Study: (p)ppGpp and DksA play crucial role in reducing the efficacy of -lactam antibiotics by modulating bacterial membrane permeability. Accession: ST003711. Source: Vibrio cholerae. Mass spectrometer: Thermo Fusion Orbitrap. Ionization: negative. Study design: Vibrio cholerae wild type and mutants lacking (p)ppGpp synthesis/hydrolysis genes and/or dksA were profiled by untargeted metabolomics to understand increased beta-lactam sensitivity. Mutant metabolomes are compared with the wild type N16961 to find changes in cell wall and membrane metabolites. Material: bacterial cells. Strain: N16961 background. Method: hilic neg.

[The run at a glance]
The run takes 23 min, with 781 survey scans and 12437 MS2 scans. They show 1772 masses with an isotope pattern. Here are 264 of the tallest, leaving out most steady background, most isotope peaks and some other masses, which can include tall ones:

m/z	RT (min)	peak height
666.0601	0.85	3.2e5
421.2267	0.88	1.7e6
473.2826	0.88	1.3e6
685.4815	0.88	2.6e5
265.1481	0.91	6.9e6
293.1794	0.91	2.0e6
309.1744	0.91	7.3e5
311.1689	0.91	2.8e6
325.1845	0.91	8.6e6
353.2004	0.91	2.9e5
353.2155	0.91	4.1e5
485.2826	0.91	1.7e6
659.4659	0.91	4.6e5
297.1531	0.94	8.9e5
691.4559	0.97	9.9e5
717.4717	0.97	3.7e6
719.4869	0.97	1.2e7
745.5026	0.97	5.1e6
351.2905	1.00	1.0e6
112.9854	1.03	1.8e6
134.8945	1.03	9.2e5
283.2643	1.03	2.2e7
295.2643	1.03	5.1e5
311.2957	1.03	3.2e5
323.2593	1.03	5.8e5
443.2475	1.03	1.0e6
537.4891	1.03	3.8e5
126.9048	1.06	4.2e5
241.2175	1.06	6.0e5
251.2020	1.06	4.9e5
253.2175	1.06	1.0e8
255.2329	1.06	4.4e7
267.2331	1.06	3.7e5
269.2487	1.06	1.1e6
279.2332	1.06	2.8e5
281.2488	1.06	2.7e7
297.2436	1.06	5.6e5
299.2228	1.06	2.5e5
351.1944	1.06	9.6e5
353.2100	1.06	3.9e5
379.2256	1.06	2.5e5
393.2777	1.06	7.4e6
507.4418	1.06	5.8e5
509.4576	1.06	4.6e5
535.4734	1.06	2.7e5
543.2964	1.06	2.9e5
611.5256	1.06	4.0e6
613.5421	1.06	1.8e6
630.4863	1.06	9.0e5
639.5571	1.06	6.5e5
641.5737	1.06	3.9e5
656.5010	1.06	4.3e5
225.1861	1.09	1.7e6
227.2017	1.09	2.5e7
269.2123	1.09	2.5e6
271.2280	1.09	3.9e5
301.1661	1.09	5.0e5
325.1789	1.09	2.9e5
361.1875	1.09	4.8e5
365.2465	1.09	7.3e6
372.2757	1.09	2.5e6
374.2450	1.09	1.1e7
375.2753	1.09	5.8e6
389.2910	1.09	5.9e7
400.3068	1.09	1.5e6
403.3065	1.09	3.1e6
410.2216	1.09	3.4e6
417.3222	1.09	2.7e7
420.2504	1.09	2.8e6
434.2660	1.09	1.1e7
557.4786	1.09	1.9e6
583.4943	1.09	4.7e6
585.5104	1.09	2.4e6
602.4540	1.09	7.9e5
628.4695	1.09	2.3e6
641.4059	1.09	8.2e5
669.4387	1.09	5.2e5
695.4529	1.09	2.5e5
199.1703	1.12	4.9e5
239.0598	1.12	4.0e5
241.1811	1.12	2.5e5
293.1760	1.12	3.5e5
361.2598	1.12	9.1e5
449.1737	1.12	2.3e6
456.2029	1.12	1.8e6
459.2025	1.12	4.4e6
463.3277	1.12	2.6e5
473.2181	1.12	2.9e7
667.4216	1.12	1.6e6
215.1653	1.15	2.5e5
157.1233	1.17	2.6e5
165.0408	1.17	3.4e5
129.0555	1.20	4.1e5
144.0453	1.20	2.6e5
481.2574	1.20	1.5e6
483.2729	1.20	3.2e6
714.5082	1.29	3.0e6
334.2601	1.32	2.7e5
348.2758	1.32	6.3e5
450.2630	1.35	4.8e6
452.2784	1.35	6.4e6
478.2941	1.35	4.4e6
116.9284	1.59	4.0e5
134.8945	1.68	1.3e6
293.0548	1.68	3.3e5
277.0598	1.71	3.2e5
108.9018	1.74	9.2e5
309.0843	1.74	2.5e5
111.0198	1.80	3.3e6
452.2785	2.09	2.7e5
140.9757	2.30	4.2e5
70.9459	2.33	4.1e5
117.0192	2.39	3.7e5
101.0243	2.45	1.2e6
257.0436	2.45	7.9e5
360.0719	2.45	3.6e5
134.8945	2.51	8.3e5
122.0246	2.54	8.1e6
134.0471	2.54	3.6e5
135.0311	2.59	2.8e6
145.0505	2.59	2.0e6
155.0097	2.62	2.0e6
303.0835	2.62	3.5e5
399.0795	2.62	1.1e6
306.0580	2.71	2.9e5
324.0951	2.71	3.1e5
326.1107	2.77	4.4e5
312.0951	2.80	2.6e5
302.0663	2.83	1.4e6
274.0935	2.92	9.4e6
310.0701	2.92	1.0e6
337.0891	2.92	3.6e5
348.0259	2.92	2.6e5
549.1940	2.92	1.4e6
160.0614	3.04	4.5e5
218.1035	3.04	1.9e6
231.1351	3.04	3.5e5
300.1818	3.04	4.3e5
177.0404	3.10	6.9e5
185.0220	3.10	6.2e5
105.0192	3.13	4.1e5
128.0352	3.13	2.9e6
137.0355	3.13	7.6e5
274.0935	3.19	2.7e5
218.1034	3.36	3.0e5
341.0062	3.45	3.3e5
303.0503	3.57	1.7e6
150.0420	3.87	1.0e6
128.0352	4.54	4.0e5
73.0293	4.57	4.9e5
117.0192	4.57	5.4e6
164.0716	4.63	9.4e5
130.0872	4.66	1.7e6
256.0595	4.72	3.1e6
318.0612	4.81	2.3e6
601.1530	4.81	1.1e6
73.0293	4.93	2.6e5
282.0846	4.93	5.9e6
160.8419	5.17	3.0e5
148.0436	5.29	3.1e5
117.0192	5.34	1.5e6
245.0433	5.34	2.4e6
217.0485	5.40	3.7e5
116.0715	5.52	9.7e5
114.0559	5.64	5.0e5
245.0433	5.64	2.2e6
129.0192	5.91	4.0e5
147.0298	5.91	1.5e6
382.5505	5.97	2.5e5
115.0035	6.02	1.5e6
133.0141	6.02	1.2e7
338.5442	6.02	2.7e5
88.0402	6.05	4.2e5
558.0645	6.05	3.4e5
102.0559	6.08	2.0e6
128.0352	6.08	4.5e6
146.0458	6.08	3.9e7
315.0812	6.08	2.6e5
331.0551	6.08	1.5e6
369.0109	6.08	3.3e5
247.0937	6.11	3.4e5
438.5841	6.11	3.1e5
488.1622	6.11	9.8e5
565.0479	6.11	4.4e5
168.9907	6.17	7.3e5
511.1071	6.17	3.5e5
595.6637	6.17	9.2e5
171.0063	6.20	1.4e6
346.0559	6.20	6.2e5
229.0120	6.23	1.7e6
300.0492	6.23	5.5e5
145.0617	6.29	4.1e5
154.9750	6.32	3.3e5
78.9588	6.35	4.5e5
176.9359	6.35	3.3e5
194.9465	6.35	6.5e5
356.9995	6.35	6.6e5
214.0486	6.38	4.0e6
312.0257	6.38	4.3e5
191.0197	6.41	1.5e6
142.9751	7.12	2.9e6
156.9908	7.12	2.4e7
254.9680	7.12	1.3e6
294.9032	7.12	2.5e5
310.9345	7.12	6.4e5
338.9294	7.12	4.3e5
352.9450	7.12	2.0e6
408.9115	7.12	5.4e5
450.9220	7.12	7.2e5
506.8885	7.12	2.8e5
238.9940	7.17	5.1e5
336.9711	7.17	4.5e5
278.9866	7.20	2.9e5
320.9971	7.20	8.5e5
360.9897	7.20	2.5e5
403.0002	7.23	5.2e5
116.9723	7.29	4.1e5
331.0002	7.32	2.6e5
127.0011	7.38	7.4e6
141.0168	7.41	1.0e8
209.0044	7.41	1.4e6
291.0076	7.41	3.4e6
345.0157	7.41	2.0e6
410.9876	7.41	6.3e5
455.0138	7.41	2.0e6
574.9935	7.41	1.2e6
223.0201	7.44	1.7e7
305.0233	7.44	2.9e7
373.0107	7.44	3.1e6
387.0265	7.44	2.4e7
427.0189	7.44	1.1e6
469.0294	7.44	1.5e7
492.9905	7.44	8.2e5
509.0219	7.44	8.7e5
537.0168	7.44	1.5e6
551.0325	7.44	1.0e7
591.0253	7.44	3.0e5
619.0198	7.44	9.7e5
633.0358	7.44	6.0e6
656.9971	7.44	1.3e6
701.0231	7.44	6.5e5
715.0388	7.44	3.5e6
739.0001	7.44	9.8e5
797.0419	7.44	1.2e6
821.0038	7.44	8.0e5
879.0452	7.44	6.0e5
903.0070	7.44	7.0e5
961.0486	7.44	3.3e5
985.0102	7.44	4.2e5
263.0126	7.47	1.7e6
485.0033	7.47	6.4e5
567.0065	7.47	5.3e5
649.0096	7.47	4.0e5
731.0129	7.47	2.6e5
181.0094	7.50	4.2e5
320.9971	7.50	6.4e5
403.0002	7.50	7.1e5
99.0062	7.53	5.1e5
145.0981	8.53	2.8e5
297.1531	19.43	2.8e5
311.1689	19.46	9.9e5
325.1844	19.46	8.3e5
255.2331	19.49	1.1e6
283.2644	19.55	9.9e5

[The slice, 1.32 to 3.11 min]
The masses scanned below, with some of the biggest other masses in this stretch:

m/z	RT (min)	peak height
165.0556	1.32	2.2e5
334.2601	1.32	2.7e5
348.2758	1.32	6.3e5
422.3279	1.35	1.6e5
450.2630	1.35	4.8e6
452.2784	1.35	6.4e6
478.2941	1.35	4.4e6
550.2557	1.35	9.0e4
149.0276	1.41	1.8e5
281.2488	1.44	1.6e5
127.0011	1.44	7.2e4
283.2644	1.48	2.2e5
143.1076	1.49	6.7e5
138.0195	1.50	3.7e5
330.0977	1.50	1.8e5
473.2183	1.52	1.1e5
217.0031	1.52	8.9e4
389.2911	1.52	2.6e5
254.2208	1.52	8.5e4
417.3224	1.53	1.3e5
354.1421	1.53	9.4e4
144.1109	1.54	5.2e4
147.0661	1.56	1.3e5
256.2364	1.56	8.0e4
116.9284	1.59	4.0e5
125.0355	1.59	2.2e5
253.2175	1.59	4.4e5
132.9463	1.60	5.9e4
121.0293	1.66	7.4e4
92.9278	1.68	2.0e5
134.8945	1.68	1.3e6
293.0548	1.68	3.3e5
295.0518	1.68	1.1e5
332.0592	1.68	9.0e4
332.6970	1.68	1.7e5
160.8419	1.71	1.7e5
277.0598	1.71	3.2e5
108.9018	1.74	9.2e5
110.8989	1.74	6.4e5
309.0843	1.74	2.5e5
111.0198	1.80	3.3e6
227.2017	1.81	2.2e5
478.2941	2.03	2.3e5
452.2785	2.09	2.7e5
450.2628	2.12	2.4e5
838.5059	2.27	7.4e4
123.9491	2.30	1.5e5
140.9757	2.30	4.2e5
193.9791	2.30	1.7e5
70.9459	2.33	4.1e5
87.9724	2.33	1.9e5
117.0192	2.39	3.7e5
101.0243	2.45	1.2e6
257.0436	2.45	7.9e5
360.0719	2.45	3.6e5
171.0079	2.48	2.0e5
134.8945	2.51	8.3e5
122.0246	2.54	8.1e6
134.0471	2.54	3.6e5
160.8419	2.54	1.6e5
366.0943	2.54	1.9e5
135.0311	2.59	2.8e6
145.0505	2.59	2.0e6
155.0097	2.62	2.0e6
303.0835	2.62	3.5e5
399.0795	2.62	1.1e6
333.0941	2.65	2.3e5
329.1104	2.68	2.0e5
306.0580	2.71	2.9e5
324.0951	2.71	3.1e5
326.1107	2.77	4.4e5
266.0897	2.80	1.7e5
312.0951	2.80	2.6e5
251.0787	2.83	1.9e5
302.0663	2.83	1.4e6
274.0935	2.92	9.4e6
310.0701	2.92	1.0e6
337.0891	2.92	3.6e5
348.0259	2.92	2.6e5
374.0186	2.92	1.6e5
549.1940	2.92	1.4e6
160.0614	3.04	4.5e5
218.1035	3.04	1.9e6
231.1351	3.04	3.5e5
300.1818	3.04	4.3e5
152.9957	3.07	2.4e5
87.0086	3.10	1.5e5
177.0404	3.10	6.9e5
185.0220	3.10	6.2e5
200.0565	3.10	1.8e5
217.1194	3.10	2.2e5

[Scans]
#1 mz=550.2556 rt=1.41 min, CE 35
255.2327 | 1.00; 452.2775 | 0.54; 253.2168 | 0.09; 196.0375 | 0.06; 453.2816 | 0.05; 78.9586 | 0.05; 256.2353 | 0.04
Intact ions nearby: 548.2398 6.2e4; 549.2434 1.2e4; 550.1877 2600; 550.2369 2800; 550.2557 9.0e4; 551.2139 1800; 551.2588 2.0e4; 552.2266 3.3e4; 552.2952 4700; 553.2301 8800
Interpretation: Precursor loses H3PO4 to 452.2775. Formula candidates: C20H45N3O10PS- 0.28.

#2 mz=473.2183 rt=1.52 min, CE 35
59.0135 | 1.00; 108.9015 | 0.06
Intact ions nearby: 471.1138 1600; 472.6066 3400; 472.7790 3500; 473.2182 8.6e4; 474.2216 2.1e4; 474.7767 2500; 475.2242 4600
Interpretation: Best ion formula, uncertain: C26H33O8-. This scan alone may not settle the call.
Annotated peaks: 59.0135 C2H3O2-

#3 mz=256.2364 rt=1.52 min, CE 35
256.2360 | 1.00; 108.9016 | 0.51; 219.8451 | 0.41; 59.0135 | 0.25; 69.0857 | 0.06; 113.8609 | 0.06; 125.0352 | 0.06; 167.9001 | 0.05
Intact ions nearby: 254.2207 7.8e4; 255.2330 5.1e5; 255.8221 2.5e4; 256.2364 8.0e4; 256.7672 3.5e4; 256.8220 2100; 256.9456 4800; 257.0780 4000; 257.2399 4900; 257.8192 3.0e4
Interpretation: The ion is C16H31O2-. What was isolated is the M+1 isotope of that ion.

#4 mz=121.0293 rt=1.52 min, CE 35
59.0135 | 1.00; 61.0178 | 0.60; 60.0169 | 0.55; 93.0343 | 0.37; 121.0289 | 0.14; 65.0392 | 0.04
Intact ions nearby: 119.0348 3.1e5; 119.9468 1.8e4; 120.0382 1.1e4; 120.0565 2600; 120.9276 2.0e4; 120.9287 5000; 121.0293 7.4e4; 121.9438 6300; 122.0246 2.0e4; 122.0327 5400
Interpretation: Likely formula C7H6O2 ([M-H]-, ion C7H5O2-).

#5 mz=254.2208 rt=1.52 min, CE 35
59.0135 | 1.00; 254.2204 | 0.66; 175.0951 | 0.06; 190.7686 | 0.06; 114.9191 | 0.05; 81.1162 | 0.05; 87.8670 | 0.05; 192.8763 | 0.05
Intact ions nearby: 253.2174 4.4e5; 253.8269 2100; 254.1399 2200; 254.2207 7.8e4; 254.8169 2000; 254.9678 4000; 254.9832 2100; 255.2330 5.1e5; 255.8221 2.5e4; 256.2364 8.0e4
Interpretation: Best ion formula, uncertain: C16H29O2-. What was isolated is the M+1 isotope of that ion.

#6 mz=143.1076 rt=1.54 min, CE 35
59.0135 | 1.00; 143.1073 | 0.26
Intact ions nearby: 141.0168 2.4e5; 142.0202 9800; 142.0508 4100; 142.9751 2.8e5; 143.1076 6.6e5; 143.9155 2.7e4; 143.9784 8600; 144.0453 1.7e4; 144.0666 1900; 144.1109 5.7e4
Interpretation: Likely formula C8H16O2 ([M-H]-, ion C8H15O2-).
Annotated peaks: 59.0135 C2H3O2- loss of C6H12; 143.1073 C8H15O2- precursor
Structure candidates for C8H16O2 [M-H]-, most likely first: Hexyl acetate, CCCCCCOC(C)=O: 9%; octanoate, CCCCCCCC(=O)O: 9%; something else: 82%

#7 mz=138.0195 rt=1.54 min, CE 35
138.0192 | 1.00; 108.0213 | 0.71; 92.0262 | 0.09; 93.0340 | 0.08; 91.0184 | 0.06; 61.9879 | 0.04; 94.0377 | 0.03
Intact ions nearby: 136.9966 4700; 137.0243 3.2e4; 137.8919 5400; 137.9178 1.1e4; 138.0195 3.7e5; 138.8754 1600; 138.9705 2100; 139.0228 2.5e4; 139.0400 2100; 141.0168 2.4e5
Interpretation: Likely formula C6H5NO3 ([M-H]-, ion C6H4NO3-).

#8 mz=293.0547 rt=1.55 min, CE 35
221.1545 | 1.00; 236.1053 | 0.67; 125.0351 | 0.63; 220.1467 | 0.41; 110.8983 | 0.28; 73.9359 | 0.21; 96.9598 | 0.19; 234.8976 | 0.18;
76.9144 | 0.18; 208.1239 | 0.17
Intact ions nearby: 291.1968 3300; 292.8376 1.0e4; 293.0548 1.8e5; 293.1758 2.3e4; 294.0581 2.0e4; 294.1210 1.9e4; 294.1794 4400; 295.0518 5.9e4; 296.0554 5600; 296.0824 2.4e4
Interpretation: Best ion formula, uncertain: C10H14ClN2O6-. This scan alone may not settle the call. Some main peaks are unassigned, so the spectrum may be mixed.

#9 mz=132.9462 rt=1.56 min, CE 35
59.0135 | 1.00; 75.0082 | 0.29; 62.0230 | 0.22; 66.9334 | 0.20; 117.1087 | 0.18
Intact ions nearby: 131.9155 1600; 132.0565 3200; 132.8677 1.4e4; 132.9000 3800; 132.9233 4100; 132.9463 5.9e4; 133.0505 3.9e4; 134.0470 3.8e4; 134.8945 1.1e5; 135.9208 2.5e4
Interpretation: Unassigned. The spectrum may be mixed.

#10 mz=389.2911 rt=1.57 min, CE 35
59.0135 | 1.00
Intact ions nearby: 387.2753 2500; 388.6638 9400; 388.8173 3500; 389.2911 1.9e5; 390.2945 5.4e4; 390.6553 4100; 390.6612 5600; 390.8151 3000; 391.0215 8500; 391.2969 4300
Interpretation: Best ion formula, uncertain: C21H41O6-.
Annotated peaks: 59.0135 C2H3O2-

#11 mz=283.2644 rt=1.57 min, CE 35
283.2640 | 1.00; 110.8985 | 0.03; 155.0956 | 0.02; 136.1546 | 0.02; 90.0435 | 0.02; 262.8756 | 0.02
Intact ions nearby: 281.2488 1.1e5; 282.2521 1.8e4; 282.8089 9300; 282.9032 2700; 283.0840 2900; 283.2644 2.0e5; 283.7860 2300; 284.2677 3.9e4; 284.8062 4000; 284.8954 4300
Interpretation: Best ion formula, uncertain: C18H35O2-.

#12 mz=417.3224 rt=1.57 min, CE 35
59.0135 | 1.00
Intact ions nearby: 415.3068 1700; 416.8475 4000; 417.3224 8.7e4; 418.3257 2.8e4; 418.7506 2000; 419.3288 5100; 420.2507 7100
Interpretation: Best ion formula, uncertain: C23H45O6-.
Annotated peaks: 59.0135 C2H3O2-

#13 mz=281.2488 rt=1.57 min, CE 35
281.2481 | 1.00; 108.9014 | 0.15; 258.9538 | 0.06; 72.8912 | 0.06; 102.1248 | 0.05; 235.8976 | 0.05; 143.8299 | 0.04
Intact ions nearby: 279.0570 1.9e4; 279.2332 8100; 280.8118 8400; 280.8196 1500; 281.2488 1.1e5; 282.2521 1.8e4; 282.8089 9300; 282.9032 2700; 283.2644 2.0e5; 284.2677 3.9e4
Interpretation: Best ion formula, uncertain: C18H33O2-.

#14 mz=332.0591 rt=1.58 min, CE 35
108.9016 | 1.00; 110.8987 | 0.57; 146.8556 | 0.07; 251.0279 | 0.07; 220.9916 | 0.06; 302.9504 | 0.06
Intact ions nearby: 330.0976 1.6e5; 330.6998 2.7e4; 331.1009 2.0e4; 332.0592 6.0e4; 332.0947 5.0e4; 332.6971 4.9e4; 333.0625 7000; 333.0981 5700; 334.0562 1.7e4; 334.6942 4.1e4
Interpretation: Reads as inorganic or metal-containing ion. This scan alone may not settle the call. The spectrum may be mixed.

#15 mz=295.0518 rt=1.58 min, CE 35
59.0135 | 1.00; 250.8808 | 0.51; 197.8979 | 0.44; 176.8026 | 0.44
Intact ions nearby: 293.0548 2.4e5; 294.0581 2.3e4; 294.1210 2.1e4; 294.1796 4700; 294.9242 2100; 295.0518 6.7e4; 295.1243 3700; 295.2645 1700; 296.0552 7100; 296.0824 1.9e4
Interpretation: Reads as inorganic or metal-containing ion.

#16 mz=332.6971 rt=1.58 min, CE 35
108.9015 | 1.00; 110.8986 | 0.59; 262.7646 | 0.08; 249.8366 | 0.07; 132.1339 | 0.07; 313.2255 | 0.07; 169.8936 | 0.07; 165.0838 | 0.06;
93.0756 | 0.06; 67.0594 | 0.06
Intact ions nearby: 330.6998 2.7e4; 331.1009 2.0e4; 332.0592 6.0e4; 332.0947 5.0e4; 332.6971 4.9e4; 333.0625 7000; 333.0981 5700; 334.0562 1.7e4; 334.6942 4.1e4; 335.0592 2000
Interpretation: Reads as inorganic or metal-containing ion. The spectrum may be mixed.

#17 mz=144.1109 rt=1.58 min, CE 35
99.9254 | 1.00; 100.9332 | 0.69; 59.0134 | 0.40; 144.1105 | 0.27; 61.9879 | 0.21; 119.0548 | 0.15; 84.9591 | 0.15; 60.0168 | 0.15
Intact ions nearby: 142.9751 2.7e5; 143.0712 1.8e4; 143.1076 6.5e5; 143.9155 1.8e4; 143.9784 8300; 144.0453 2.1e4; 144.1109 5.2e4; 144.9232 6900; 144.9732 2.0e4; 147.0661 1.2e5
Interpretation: The ion is C8H15O2-. What was isolated is the M+1 isotope of that ion. The spectrum may be mixed.

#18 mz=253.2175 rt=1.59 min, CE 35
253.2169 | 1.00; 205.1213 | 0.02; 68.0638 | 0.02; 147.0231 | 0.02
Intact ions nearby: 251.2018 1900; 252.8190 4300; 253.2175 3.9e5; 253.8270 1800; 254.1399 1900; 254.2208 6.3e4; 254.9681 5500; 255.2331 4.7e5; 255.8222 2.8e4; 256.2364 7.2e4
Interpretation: Best ion formula, uncertain: C16H29O2-.

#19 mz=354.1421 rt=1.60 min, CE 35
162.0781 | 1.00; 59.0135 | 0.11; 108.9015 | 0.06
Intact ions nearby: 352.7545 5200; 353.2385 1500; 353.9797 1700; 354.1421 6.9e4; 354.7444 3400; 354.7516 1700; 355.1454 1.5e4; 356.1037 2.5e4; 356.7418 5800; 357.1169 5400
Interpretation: Likely formula C12H17N5O4 ([M+CH3COO]-, ion C14H20N5O6-).
Annotated peaks: 59.0135 C2H3O2-; 162.0781 C7H8N5-
Structure candidates for C12H17N5O4 [M+CH3COO]-, most likely first: N6,N6-Dimethyladenosine, CN(C)c1ncnc2c1ncn2C1OC(CO)C(O)C1O: 18%; n6-ethyladenosine, CCNc1ncnc2c1ncn2C1OC(CO)C(O)C1O: 4%; something else: 78%

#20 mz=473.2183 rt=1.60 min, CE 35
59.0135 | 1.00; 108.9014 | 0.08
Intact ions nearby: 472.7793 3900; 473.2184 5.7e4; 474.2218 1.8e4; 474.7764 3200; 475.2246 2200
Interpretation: Best ion formula, uncertain: C26H33O8-. This scan alone may not settle the call.
Annotated peaks: 59.0135 C2H3O2-

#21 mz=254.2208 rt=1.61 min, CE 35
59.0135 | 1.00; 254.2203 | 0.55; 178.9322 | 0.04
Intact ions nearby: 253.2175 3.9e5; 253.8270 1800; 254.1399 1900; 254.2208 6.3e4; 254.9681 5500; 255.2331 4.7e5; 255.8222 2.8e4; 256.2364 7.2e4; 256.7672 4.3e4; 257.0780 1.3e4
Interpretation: Best ion formula, uncertain: C16H29O2-. What was isolated is the M+1 isotope of that ion.

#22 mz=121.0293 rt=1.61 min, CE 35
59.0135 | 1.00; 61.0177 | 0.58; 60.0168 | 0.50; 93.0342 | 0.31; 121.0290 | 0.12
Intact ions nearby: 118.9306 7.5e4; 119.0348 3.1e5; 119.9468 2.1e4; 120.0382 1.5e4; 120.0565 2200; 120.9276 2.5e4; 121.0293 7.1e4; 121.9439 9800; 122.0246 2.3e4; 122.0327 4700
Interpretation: Likely formula C7H6O2 ([M-H]-, ion C7H5O2-).

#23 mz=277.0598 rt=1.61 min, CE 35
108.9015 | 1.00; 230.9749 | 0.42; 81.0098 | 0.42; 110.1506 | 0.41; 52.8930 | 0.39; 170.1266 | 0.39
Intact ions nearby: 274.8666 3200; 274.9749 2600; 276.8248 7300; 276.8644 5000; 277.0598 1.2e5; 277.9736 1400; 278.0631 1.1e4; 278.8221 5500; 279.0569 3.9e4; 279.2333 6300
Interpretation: Best ion formula, uncertain: C10H14ClN2O5-. Some main peaks are unassigned, so the spectrum may be mixed.

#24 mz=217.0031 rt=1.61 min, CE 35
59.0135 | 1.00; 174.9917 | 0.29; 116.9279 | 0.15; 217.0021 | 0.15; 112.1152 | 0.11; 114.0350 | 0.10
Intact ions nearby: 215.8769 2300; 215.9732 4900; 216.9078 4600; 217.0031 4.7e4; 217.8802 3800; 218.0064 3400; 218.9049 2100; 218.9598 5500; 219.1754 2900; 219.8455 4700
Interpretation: Precursor loses C2H2O to 174.9917.

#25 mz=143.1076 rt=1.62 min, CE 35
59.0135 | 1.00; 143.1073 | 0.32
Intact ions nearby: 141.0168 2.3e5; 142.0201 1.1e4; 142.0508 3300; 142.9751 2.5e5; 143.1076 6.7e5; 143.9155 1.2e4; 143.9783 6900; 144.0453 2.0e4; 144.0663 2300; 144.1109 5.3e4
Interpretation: Likely formula C8H16O2 ([M-H]-, ion C8H15O2-).
Annotated peaks: 59.0135 C2H3O2- loss of C6H12; 143.1073 C8H15O2- precursor
Structure candidates for C8H16O2 [M-H]-, most likely first: Hexyl acetate, CCCCCCOC(C)=O: 25%; something else: 75%

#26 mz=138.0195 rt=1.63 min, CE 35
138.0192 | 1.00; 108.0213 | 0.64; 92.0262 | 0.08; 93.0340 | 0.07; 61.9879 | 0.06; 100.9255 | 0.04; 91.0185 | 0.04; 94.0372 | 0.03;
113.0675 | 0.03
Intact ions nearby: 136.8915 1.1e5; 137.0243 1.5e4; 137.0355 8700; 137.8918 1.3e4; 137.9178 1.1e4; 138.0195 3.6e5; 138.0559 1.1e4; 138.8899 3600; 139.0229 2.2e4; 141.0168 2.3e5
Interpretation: Likely formula C6H5NO3 ([M-H]-, ion C6H4NO3-).

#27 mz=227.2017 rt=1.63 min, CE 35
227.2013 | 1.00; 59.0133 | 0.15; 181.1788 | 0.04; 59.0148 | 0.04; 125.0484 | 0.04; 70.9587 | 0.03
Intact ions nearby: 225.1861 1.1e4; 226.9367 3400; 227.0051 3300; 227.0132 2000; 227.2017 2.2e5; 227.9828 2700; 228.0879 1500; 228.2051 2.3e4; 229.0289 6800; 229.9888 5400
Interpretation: Likely formula C14H28O2 ([M-H]-, ion C14H27O2-).
Annotated peaks: 59.0133 C2H3O2-; 227.2013 C14H27O2- precursor
Structure candidates for C14H28O2 [M-H]-, most likely first: Dodecyl acetate, CCCCCCCCCCCCOC(C)=O: 25%; dodecan-6-yl acetate, CCCCCCC(CCCCC)OC(C)=O: 3%; something else: 72%

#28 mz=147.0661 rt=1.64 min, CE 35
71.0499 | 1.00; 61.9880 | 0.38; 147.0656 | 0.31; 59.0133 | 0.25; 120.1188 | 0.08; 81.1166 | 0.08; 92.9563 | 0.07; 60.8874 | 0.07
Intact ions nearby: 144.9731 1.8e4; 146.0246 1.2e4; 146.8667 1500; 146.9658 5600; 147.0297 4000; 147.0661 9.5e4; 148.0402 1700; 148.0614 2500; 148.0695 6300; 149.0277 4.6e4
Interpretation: The ion is C6H11O4-. This scan alone may not settle the call.
Annotated peaks: 59.0133 C2H3O2- loss of C4H8O2; 71.0499 C4H7O- loss of C2H4O3; 147.0656 C6H11O4- precursor

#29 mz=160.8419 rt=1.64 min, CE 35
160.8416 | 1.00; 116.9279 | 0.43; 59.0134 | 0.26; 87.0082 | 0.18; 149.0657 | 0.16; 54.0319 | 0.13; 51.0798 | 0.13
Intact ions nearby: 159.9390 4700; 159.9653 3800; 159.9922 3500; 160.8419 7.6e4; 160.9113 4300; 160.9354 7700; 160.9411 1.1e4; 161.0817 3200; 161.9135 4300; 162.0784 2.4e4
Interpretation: Reads as inorganic or metal-containing ion. This scan alone may not settle the call.

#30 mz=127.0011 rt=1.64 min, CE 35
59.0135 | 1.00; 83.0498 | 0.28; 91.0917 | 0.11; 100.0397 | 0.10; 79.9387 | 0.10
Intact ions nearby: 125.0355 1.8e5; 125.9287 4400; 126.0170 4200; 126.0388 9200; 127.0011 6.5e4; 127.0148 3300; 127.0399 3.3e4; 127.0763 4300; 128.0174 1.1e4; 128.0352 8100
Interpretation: No confident match or formula.

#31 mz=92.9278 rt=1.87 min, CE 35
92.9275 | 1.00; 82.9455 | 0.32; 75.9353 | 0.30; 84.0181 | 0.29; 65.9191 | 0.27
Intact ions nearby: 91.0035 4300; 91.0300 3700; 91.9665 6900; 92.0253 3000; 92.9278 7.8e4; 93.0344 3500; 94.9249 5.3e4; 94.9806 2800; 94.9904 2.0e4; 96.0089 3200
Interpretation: Reads as inorganic or metal-containing ion.

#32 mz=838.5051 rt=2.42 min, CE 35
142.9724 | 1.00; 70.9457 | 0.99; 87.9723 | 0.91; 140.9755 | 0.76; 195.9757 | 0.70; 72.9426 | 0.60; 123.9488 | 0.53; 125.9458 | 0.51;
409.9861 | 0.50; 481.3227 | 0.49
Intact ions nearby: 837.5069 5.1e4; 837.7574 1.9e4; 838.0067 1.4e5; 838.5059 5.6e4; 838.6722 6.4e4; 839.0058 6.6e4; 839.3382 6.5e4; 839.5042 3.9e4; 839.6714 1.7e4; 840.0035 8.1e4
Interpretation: Reads as multiply charged ion. Another ion of the same compound would help confirm this. The spectrum may be mixed.

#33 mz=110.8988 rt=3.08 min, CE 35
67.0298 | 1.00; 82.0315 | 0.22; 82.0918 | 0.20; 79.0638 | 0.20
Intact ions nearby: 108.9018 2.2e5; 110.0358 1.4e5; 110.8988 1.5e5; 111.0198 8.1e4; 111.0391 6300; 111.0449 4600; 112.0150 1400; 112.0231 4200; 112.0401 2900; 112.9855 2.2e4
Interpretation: Reads as inorganic or metal-containing ion. This scan alone may not settle the call.

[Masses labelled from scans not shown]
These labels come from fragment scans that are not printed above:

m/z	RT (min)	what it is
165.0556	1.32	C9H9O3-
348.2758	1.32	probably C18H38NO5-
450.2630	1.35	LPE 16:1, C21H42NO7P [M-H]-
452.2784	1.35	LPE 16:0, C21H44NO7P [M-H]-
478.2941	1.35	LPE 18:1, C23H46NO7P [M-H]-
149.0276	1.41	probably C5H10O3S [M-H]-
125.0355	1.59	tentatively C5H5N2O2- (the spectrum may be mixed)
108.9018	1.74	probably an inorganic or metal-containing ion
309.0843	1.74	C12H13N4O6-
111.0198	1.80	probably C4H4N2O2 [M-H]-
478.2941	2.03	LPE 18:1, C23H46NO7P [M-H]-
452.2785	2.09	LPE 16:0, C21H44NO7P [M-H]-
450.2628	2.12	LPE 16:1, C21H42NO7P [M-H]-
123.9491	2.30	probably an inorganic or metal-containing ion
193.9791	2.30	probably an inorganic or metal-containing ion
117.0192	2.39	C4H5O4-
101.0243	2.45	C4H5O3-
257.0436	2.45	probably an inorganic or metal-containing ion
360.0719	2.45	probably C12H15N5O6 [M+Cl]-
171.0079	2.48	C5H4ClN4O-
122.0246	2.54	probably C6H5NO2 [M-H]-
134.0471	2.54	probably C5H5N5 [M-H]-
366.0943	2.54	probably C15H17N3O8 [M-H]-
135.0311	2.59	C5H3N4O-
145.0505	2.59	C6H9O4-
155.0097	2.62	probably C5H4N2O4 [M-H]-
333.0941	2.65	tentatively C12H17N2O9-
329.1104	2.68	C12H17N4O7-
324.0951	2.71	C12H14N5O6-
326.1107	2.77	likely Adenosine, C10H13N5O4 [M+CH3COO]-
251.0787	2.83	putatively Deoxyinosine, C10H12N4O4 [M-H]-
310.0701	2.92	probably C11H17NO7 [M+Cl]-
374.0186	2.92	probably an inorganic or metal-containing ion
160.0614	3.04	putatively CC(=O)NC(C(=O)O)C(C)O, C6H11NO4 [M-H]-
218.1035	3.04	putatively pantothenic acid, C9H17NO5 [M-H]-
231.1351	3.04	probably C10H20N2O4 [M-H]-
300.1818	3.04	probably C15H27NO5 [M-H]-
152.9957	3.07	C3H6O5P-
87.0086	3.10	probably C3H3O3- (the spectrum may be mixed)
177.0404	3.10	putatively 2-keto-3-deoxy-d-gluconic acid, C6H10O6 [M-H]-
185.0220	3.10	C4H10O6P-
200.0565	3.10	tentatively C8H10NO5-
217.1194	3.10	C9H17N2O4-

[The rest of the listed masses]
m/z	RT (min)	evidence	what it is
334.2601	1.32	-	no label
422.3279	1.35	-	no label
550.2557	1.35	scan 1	no label
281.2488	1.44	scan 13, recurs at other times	tentatively C18H33O2- (perhaps background, or a peak's tail)
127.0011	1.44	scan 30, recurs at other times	no label (perhaps background, or a peak's tail)
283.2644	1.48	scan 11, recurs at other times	tentatively C18H35O2- (perhaps background, or a peak's tail)
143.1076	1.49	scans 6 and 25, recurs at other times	probably C8H16O2 [M-H]- (perhaps background, or a peak's tail)
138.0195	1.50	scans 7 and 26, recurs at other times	probably C6H5NO3 [M-H]- (perhaps background, or a peak's tail)
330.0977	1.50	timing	probably [M+Cl]- of the molecule that gives 354.1421 (C12H17N5O4)
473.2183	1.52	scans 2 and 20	tentatively C26H33O8-
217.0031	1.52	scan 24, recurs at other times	no label (perhaps background, or a peak's tail)
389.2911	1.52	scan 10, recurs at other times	tentatively C21H41O6- (perhaps background, or a peak's tail)
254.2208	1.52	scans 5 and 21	perhaps an isotope peak of C16H29O2-
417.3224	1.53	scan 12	tentatively C23H45O6-
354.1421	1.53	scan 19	probably C12H17N5O4 [M+CH3COO]-
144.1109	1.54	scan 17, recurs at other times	perhaps an isotope peak of C8H15O2- (perhaps background, or a peak's tail)
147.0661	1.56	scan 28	probably C6H11O4-
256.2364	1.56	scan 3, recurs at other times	perhaps an isotope peak of C16H31O2- (perhaps background, or a peak's tail)
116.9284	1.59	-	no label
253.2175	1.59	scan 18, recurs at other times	tentatively C16H29O2- (perhaps background, or a peak's tail)
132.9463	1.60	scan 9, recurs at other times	no label (perhaps background, or a peak's tail)
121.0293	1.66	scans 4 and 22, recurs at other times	probably C7H6O2 [M-H]- (perhaps background, or a peak's tail)
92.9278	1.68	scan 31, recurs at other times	probably an inorganic or metal-containing ion (perhaps background, or a peak's tail)
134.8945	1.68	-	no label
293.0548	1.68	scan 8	tentatively C10H14ClN2O6- (the spectrum may be mixed)
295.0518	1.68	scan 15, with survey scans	probably an isotope peak of 293.0548
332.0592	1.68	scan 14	probably an inorganic or metal-containing ion
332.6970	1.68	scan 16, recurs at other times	probably an inorganic or metal-containing ion (perhaps background, or a peak's tail)
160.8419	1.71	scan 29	probably an inorganic or metal-containing ion
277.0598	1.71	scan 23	tentatively C10H14ClN2O5- (the spectrum may be mixed)
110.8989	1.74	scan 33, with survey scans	probably an isotope peak of 108.9018
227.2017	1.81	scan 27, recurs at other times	probably C14H28O2 [M-H]- (perhaps background, or a peak's tail)
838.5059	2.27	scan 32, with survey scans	probably an isotope peak of 838.0066
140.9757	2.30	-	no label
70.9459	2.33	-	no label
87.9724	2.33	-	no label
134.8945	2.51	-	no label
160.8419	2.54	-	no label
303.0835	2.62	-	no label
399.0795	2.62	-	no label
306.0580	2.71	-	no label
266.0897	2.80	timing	probably [M-H]- of the molecule that gives 326.1107 (likely Adenosine)
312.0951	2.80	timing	probably [M+HCOO]- of the molecule that gives 326.1107 (likely Adenosine)
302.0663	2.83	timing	probably [M+Cl]- of the molecule that gives 326.1107 (likely Adenosine)
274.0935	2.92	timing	probably [M-H]- of the molecule that gives 310.0701 (C11H17NO7)
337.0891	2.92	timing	probably [M+NO3]- of the molecule that gives 310.0701 (C11H17NO7)
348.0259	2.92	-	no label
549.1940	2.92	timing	probably [2M-H]- of the molecule that gives 310.0701 (C11H17NO7)

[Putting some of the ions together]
- At 1.53 min, 2 masses probably come from one molecule, C12H17N5O4: 354.1421 [M+CH3COO]- and 330.0977 [M+Cl]-.
- At 2.77 min, 4 masses probably come from one molecule, likely Adenosine (C10H13N5O4): 326.1107 [M+CH3COO]-, 266.0897 [M-H]-, 312.0951 [M+HCOO]- and 302.0663 [M+Cl]-.
- At 2.92 min, 4 masses probably come from one molecule, C11H17NO7: 310.0701 [M+Cl]-, 274.0935 [M-H]-, 337.0891 [M+NO3]- and 549.1940 [2M-H]-.